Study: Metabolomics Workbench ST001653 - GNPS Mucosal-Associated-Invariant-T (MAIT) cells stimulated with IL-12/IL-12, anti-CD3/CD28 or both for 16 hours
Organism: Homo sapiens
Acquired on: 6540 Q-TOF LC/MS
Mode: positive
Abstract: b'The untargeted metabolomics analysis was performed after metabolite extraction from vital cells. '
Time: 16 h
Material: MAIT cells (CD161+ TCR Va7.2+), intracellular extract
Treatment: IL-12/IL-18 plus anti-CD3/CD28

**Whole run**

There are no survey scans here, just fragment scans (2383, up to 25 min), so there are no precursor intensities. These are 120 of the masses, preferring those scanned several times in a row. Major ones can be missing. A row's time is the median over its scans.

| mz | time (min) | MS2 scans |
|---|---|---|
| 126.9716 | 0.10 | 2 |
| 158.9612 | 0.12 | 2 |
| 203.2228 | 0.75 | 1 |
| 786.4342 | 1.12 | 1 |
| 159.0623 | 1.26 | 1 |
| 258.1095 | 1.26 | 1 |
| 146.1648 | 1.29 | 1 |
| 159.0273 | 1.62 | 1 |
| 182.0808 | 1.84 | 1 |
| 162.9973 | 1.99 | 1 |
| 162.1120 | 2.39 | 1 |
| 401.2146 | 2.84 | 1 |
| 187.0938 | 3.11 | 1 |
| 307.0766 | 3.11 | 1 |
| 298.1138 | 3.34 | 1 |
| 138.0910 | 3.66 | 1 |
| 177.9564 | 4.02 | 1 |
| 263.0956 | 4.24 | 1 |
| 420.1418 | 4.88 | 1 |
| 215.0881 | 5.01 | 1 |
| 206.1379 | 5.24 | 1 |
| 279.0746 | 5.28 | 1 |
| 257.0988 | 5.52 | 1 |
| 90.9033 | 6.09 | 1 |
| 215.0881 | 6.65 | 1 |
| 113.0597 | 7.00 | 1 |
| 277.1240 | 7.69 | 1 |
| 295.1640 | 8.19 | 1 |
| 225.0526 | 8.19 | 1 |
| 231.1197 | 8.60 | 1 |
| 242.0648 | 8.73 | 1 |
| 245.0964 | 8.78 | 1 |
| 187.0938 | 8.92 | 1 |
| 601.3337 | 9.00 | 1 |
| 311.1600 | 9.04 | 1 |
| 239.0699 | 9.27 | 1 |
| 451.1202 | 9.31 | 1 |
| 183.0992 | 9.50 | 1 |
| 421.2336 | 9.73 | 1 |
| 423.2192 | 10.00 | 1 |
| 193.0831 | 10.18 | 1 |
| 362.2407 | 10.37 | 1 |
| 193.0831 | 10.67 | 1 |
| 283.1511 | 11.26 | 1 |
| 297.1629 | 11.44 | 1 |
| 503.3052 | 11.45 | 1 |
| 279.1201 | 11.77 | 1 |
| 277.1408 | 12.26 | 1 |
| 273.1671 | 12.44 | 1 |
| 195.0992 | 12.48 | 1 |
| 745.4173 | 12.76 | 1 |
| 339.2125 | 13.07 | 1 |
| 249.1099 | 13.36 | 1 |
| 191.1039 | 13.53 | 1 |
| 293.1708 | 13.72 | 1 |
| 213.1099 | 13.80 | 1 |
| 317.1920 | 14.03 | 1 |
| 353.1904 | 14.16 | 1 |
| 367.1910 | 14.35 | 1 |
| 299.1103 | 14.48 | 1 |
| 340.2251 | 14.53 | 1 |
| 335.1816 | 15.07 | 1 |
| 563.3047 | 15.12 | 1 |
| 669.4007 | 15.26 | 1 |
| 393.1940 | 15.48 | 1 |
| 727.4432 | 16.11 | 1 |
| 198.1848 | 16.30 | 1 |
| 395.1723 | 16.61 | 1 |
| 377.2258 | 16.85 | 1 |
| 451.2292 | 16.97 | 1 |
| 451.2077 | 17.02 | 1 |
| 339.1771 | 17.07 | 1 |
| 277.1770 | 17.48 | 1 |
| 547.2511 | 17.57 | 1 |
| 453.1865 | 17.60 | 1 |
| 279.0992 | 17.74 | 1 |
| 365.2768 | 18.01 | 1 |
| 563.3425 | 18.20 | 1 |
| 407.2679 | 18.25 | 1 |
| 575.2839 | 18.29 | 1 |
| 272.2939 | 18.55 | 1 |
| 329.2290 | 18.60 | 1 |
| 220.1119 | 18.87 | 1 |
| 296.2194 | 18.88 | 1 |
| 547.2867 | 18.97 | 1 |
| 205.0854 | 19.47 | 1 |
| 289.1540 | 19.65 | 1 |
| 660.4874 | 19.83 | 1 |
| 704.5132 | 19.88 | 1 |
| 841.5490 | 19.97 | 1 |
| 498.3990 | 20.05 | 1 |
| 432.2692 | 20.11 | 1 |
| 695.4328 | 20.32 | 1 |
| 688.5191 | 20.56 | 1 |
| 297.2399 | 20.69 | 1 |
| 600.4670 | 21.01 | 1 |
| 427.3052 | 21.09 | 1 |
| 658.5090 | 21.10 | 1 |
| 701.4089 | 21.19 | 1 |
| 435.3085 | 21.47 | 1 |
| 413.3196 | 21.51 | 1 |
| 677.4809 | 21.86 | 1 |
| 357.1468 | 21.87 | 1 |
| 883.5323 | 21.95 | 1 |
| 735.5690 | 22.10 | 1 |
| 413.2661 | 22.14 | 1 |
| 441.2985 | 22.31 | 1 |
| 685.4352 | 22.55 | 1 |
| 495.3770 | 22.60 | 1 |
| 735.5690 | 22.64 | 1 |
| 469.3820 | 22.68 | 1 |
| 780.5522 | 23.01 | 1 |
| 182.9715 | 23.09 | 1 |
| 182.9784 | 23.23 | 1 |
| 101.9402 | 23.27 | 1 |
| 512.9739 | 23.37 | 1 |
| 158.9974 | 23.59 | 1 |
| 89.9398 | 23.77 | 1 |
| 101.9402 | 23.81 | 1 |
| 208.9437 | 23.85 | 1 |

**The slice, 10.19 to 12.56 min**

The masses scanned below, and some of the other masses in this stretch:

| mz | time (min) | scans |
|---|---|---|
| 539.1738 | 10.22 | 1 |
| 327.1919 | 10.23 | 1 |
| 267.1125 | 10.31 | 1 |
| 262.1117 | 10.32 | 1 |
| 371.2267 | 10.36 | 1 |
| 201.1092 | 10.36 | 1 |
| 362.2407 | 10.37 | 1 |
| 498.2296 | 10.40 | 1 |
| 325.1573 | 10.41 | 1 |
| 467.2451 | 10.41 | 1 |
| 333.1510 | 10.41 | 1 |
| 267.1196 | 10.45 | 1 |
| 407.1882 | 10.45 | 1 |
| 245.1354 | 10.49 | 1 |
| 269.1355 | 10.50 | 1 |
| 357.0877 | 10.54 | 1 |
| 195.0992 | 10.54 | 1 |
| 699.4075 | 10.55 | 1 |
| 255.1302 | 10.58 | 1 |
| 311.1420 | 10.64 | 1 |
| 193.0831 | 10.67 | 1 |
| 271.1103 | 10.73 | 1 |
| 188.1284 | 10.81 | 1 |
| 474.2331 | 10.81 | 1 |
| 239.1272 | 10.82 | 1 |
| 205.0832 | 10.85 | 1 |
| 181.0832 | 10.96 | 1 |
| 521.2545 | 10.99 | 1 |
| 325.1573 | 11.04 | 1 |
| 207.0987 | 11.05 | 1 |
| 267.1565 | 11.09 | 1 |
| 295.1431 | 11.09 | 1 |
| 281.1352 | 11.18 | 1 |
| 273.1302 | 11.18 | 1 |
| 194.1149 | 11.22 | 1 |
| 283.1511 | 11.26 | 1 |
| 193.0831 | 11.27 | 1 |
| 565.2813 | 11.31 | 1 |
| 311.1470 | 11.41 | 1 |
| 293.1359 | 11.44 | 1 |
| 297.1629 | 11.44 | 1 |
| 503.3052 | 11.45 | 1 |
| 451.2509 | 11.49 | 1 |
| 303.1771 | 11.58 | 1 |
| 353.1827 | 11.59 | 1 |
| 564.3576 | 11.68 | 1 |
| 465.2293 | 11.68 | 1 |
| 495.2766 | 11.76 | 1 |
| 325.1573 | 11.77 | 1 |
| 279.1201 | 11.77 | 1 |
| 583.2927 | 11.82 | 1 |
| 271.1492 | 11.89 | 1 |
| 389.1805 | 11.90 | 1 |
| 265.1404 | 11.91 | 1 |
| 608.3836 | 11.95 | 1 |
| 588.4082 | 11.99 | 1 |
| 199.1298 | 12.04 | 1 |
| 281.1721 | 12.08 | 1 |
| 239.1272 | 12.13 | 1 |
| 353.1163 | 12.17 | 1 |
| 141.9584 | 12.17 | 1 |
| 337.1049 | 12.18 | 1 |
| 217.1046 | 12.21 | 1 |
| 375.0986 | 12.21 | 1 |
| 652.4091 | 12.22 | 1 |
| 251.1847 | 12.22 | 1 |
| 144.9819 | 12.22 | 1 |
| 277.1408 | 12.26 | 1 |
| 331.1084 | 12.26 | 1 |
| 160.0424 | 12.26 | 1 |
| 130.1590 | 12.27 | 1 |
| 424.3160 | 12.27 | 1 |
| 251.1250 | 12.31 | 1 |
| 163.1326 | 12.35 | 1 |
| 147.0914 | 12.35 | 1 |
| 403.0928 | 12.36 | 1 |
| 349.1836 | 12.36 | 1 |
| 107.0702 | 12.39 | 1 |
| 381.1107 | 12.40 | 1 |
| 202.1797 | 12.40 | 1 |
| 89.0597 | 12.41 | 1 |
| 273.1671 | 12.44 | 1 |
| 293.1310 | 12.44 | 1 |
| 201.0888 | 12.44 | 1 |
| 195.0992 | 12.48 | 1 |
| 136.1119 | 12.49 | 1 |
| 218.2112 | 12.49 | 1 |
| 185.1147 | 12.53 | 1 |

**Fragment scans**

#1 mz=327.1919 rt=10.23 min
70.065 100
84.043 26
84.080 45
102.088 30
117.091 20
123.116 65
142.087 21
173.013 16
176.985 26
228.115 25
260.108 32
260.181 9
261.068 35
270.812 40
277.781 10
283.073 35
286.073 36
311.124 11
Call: Low-mass fragments fit 142.087 C7H12NO2+, 123.116 C9H15+, 117.091 C6H13O2+, 84.080 C5H10N+, 70.065 C4H8N+. Often a marker: 84.080 (lysine or pipecolate immonium), 70.065 (proline immonium); isomers are possible. Formula candidates: C16H27N2O5+ 0.31.

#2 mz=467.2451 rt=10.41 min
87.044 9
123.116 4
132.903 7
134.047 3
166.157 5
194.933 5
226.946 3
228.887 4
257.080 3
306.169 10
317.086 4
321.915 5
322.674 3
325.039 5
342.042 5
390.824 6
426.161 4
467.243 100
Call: Low-mass fragments fit 123.116 C9H15+, 87.044 C4H7O2+.

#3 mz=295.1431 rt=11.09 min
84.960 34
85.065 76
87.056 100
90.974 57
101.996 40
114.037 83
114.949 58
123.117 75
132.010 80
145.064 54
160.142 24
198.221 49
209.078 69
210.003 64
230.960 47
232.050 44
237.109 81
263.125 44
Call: Low-mass fragments fit 123.117 C9H15+, 87.056 C3H7N2O+, 85.065 C5H9O+.

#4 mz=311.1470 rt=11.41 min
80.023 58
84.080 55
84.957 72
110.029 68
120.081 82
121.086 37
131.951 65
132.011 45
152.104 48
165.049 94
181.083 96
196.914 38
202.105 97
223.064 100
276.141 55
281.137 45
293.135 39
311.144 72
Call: Neutral losses: H2O to 293.135, CH2O to 281.137. Low-mass fragments fit 120.081 C8H10N+, 84.080 C5H10N+. Often a marker: 120.081 (phenylalanine immonium), 84.080 (lysine or pipecolate immonium); isomers are possible.

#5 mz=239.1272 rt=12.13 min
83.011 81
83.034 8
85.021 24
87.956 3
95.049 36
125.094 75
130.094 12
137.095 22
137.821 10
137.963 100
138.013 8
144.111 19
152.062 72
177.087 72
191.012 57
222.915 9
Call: Tentative composition C13H19O4+. The call may need more than this one scan. Some main peaks are unassigned, so the spectrum may be mixed.

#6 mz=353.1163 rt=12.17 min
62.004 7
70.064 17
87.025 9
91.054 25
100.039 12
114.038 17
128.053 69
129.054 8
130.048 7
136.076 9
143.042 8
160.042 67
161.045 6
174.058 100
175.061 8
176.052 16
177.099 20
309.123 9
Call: Tentatively Benzylpenicilloic acid, CC1(C)SC(C(NC(=O)Cc2ccccc2)C(=O)O)NC1C(=O)O (C16H20N2O5S, [M+H]+). Confidence 0.66. Class: Carboxylic acids and derivatives.
Chance of each structure for C16H20N2O5S [M+H]+: Benzylpenicilloic acid, CC1(C)SC(C(NC(=O)Cc2ccccc2)C(=O)O)NC1C(=O)O: 66%; CC1(C)C(C(=O)O)N2C(=O)C(NC(=O)Cc3ccccc3)C2[SH]1O: 7%; something else: 27%
Peaks: 70.064 C4H8N+; 87.025 C4H7S+; 91.054 C7H7+; 100.039 C4H6NO2+; 128.053 C6H10NS+; 136.076 C8H10NO+; 160.042 C6H10NO2S+; 174.058 C7H12NO2S+; 176.052 C10H10NS+

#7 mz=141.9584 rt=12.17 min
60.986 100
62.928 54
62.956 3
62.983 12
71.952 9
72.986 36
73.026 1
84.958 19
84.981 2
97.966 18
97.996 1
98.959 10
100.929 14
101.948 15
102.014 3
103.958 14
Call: Likely inorganic or metal-containing ion. Confidence 0.80.

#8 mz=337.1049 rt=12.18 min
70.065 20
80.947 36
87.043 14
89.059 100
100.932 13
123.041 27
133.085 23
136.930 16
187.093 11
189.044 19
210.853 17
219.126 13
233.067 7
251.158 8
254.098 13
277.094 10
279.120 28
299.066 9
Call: Low-mass fragments fit 89.059 C4H9O2+, 87.043 C4H7O2+, 70.065 C4H8N+. Often a marker: 89.059 (polyethylene glycol unit), 70.065 (proline immonium); isomers are possible.

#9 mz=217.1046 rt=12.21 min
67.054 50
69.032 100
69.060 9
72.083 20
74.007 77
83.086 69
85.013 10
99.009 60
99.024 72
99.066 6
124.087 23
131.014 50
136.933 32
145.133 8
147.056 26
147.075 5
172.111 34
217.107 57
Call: Low-mass fragments fit 99.066 C3H7N4+, 67.054 C5H7+.

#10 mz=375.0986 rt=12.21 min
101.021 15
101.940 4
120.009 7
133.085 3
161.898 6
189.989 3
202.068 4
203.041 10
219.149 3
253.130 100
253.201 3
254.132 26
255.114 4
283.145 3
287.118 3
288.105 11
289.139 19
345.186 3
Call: Elutes with scan 6, and the two masses fit one molecule, C16H20N2O5S, as [M+H]+ there and [M+Na]+ here. So this ion is probably C16H20N2NaO5S+.
Chance of each structure for C16H20N2O5S [M+Na]+: Benzylpenicilloic acid, CC1(C)SC(C(NC(=O)Cc2ccccc2)C(=O)O)NC1C(=O)O: 43%; CC(C)(S)C(NC=C(NC(=O)Cc1ccccc1)C(=O)O)C(=O)O: 8%; CC1(C)C(C(=O)O)N2C(=O)C(NC(=O)Cc3ccccc3)C2[SH]1O: 4%; something else: 45%
Peaks: 101.021 C2H6NaO3+; 253.130 C14H18N2NaO+; 288.105 C16H18NO2S+ (H2NNaO3 lost)

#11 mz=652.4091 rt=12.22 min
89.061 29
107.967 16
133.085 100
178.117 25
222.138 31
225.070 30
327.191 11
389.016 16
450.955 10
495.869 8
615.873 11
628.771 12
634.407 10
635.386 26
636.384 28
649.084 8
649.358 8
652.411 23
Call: Likely HO-PEG14-OH, OCCOCCOCCOCCOCCOCCOCCOCCOCCOCCOCCOCCOCCOCCO (C28H58O15, [M+NH4]+).

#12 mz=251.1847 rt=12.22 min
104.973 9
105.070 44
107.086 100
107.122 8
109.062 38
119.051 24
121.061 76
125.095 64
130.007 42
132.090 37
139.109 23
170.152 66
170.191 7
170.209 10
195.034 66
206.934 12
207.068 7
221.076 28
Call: Low-mass fragments fit 107.086 C8H11+, 105.070 C8H9+.

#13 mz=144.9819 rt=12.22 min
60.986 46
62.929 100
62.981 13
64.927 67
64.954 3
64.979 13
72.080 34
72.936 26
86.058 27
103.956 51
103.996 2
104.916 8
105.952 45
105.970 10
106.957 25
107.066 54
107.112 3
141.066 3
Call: Likely inorganic or metal-containing ion. Confidence 0.65.

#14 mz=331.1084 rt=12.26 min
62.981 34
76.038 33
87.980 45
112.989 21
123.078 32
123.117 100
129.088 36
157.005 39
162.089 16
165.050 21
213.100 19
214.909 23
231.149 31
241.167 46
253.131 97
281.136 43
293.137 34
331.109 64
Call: Tentative composition C15H20N2NaO3S+. Confidence 0.54.
Peaks: 76.038 C2H6NO2+; 123.078 C6H12NaO+; 123.117 C9H15+; 162.089 C8H13NNaO+; 213.100 C11H14N2NaO+; 231.149 C14H19N2O+ (CHNaO2S lost); 253.131 C14H18N2NaO+ (CH2O2S lost); 331.109 precursor

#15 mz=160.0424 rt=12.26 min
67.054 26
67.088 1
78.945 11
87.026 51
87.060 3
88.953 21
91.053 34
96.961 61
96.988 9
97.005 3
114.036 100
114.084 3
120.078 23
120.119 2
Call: Ion C6H10NO2S+, likely [M+H]+ of C6H9NO2S; structure open. Confidence 0.71.
Chance of each structure for C6H9NO2S [M+H]+: 2,5,6,7-tetrahydro-1,4-thiazepine-3-carboxylic acid, O=C(O)C1=NCCCSC1 (in silico): 11%; something else: 89%
Peaks: 67.054 C5H7+ (CH3NO2S lost); 87.026 C4H7S+ (C2H3NO2 lost); 114.036 C5H8NS+ (CH2O2 lost)

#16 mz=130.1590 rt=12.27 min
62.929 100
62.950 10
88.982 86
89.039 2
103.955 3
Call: Composition C8H20N+; not identified further. Some main peaks are unassigned, so the spectrum may be mixed.

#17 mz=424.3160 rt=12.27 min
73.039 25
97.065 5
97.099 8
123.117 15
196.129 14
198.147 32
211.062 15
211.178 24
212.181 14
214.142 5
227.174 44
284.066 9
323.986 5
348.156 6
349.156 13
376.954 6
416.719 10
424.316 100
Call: Low-mass fragments fit 123.117 C9H15+, 73.039 C2H5N2O+.

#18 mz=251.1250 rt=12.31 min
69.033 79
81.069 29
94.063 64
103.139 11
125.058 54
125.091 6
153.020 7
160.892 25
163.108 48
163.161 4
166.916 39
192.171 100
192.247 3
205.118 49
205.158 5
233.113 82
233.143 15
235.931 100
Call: Tentative composition C12H20NaO4+. A better scan would help confirm this.

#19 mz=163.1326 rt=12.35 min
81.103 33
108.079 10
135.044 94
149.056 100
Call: Ion C8H19O3+, likely [M+H]+ of C8H18O3; structure open. Some main peaks are unassigned, so the spectrum may be mixed.

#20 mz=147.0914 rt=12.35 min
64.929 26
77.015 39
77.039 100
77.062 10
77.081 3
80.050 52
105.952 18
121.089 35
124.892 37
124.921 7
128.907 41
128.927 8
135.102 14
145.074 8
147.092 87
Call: Tentative composition C9H11N2+.

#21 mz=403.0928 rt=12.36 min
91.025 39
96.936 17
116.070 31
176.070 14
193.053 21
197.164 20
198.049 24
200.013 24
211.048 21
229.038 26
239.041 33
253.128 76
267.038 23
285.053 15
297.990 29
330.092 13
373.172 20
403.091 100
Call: Tentative composition C17H20N2NaO6S+. This ion alone may not settle the call. Confidence 0.60.
Peaks: 116.070 C5H10NO2+; 176.070 C10H10NO2+; 193.053 C7H13O4S+; 200.013 C9H7NNaOS+; 211.048 C10H8N2NaO2+; 239.041 C11H8N2NaO3+; 267.038 C12H8N2NaO4+; 285.053 C11H13N2O5S+; 330.092 C15H17NNaO6+ (C2H3NS lost); 403.091 precursor

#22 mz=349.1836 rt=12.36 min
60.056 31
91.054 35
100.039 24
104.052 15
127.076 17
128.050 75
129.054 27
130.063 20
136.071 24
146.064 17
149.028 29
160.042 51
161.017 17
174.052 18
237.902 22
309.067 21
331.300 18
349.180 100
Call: Low-mass fragments fit 128.050 C9H6N+, 100.039 C4H6NO2+, 91.054 C7H7+. Often a marker: 91.054 (benzyl or tropylium); isomers are possible.

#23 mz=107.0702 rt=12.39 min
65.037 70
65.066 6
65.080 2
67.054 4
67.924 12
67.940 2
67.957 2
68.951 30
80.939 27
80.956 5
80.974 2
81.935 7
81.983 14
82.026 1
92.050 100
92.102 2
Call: Tentative composition C4H11O3+. Some main peaks are unassigned, so the spectrum may be mixed.

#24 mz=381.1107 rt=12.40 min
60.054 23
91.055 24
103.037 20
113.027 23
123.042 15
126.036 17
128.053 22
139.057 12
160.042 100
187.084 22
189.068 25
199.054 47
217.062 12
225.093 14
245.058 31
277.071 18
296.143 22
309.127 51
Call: Tentative composition C17H21N2O6S+. A better scan would help confirm this. Confidence 0.69.
Peaks: 128.053 C6H10NS+; 139.057 C8H11S+; 160.042 C6H10NO2S+; 189.068 C7H13N2O2S+; 217.062 C8H13N2O3S+; 245.058 C9H13N2O4S+; 277.071 C14H13O6+; 309.127 C15H21N2O3S+ (C2O3 lost)

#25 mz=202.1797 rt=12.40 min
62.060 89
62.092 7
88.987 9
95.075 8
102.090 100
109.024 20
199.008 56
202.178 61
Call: Likely 4-Hydroxy-1-(2-hydroxyethyl)-2,2,6,6-tetramethylpiperidine, CC1(C)CC(O)CC(C)(C)N1CCO (C11H23NO2, [M+H]+). Confidence 0.75.
Chance of each structure for C11H23NO2 [M+H]+: 4-Hydroxy-1-(2-hydroxyethyl)-2,2,6,6-tetramethylpiperidine, CC1(C)CC(O)CC(C)(C)N1CCO: 75%; something else: 25%
Peaks: 62.060 C2H8NO+; 102.090 C5H12NO+; 202.178 precursor

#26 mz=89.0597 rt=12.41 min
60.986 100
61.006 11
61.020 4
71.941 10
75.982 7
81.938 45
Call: Tentative composition C4H9O2+. Some main peaks are unassigned, so the spectrum may be mixed.

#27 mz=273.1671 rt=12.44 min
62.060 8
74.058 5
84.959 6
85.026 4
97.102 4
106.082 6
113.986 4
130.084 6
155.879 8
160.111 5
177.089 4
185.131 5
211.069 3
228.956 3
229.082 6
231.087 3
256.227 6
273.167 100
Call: Low-mass fragments fit 160.111 C11H14N+, 97.102 C7H13+, 62.060 C2H8NO+.

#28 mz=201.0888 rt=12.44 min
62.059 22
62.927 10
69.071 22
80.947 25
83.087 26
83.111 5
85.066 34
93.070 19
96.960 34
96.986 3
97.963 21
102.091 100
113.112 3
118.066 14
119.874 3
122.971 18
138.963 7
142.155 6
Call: Low-mass fragments fit 102.091 C5H12NO+, 93.070 C7H9+, 85.066 C5H9O+, 62.059 C2H8NO+.

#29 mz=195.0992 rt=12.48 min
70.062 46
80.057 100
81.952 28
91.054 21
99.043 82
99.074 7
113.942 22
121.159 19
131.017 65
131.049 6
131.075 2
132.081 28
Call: No confident match or formula.

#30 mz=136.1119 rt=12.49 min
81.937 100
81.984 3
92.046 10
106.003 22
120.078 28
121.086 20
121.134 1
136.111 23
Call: Composition C9H14N+; not identified further. Some main peaks are unassigned, so the spectrum may be mixed.

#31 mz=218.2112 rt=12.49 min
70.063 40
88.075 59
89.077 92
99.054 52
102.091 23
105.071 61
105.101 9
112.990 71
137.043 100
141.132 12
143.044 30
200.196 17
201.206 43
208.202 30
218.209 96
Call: Low-mass fragments fit 102.091 C5H12NO+, 88.075 C4H10NO+.

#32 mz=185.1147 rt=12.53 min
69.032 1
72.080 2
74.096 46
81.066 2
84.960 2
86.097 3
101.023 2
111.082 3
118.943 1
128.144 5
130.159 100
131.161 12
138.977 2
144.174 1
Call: Tentative composition C8H18NaO3+. This ion alone may not settle the call. Some main peaks are unassigned, so the spectrum may be mixed.

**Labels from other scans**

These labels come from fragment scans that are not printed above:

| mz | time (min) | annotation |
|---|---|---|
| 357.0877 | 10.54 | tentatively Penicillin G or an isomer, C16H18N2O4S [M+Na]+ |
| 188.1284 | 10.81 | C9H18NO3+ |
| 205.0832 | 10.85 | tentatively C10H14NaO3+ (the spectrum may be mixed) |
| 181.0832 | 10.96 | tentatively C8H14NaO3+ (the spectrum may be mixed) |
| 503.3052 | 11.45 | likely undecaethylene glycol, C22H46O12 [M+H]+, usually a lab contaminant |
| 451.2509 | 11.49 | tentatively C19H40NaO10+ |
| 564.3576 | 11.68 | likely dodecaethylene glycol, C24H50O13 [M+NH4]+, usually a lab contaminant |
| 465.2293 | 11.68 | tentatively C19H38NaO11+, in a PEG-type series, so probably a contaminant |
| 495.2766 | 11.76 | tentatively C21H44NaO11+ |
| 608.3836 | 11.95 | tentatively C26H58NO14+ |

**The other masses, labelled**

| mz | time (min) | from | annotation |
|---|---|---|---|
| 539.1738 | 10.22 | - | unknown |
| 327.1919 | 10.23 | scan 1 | unknown |
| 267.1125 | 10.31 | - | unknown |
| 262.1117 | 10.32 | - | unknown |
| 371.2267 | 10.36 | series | probably an ethoxylated polymer, in a series with steps of C2H4O |
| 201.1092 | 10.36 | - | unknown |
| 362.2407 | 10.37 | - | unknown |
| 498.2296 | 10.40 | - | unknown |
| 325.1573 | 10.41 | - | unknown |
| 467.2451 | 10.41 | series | probably an ethoxylated polymer, in a series with steps of C2H4O |
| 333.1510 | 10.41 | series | probably an ethoxylated polymer, in a series with steps of C2H4O |
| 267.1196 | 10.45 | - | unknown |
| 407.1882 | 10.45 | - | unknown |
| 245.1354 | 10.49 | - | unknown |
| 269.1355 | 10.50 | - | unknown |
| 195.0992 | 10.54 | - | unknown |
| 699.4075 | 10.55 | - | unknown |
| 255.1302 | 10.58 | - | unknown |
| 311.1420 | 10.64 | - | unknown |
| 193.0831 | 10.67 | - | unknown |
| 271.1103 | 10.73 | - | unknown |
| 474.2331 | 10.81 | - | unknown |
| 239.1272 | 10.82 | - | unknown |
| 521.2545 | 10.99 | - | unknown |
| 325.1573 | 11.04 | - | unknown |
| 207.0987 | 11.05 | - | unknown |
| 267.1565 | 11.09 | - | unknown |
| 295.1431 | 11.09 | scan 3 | unknown |
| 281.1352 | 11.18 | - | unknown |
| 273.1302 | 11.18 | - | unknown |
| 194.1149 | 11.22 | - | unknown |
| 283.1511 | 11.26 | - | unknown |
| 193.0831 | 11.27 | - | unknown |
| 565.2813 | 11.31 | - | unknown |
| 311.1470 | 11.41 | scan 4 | unknown |
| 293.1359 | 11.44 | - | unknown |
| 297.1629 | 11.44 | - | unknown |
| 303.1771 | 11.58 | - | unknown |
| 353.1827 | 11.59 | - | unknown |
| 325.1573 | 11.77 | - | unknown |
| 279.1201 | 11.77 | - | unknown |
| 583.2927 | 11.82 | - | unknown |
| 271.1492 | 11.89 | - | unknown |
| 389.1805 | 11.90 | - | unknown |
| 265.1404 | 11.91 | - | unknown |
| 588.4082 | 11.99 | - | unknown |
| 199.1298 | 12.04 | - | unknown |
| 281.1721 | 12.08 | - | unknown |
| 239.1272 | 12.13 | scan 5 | tentatively C13H19O4+ (the spectrum may be mixed) |
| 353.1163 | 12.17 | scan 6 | tentatively Benzylpenicilloic acid, C16H20N2O5S [M+H]+ |
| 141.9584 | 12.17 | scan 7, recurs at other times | probably an inorganic or metal-containing ion (perhaps background, or a peak's tail) |
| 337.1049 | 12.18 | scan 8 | unknown |
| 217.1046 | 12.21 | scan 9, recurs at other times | unknown (perhaps background, or a peak's tail) |
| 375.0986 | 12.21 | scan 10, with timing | probably [M+Na]+ of the molecule that gives 353.1163 (tentatively Benzylpenicilloic acid) |
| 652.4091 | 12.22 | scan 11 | likely HO-PEG14-OH, C28H58O15 [M+NH4]+, usually a lab contaminant |
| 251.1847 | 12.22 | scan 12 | unknown |
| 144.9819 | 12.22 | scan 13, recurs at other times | probably an inorganic or metal-containing ion (perhaps background, or a peak's tail) |
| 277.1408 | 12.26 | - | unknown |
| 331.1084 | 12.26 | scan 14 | tentatively C15H20N2NaO3S+ |
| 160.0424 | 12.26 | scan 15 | probably C6H9NO2S [M+H]+ |
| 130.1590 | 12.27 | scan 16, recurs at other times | probably C8H20N+ (the spectrum may be mixed) (perhaps background, or a peak's tail) |
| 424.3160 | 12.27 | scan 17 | unknown |
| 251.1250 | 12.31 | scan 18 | tentatively C12H20NaO4+ |
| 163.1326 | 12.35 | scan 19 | probably C8H18O3 [M+H]+ (the spectrum may be mixed) |
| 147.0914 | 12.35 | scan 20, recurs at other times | tentatively C9H11N2+ (perhaps background, or a peak's tail) |
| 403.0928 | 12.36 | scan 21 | tentatively C17H20N2NaO6S+ |
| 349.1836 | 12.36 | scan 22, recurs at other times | unknown (perhaps background, or a peak's tail) |
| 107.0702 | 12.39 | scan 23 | tentatively C4H11O3+ (the spectrum may be mixed) |
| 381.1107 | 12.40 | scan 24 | tentatively C17H21N2O6S+ |
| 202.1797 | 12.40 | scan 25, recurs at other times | likely 4-Hydroxy-1-(2-hydroxyethyl)-2,2,6,6-tetramethylpiperidine, C11H23NO2 [M+H]+, usually a lab contaminant (perhaps background, or a peak's tail) |
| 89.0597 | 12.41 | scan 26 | tentatively C4H9O2+ (the spectrum may be mixed) |
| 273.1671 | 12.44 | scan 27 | unknown |
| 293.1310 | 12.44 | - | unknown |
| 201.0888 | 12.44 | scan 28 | unknown |
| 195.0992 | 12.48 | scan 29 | unknown |
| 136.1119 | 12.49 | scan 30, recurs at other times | probably C9H14N+ (the spectrum may be mixed) (perhaps background, or a peak's tail) |
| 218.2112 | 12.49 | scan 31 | unknown |
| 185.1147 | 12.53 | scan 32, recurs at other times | tentatively C8H18NaO3+ (the spectrum may be mixed) (perhaps background, or a peak's tail) |

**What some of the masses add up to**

- At 12.17 min, 2 masses probably come from one molecule, tentatively Benzylpenicilloic acid (C16H20N2O5S): 353.1163 [M+H]+ and 375.0986 [M+Na]+.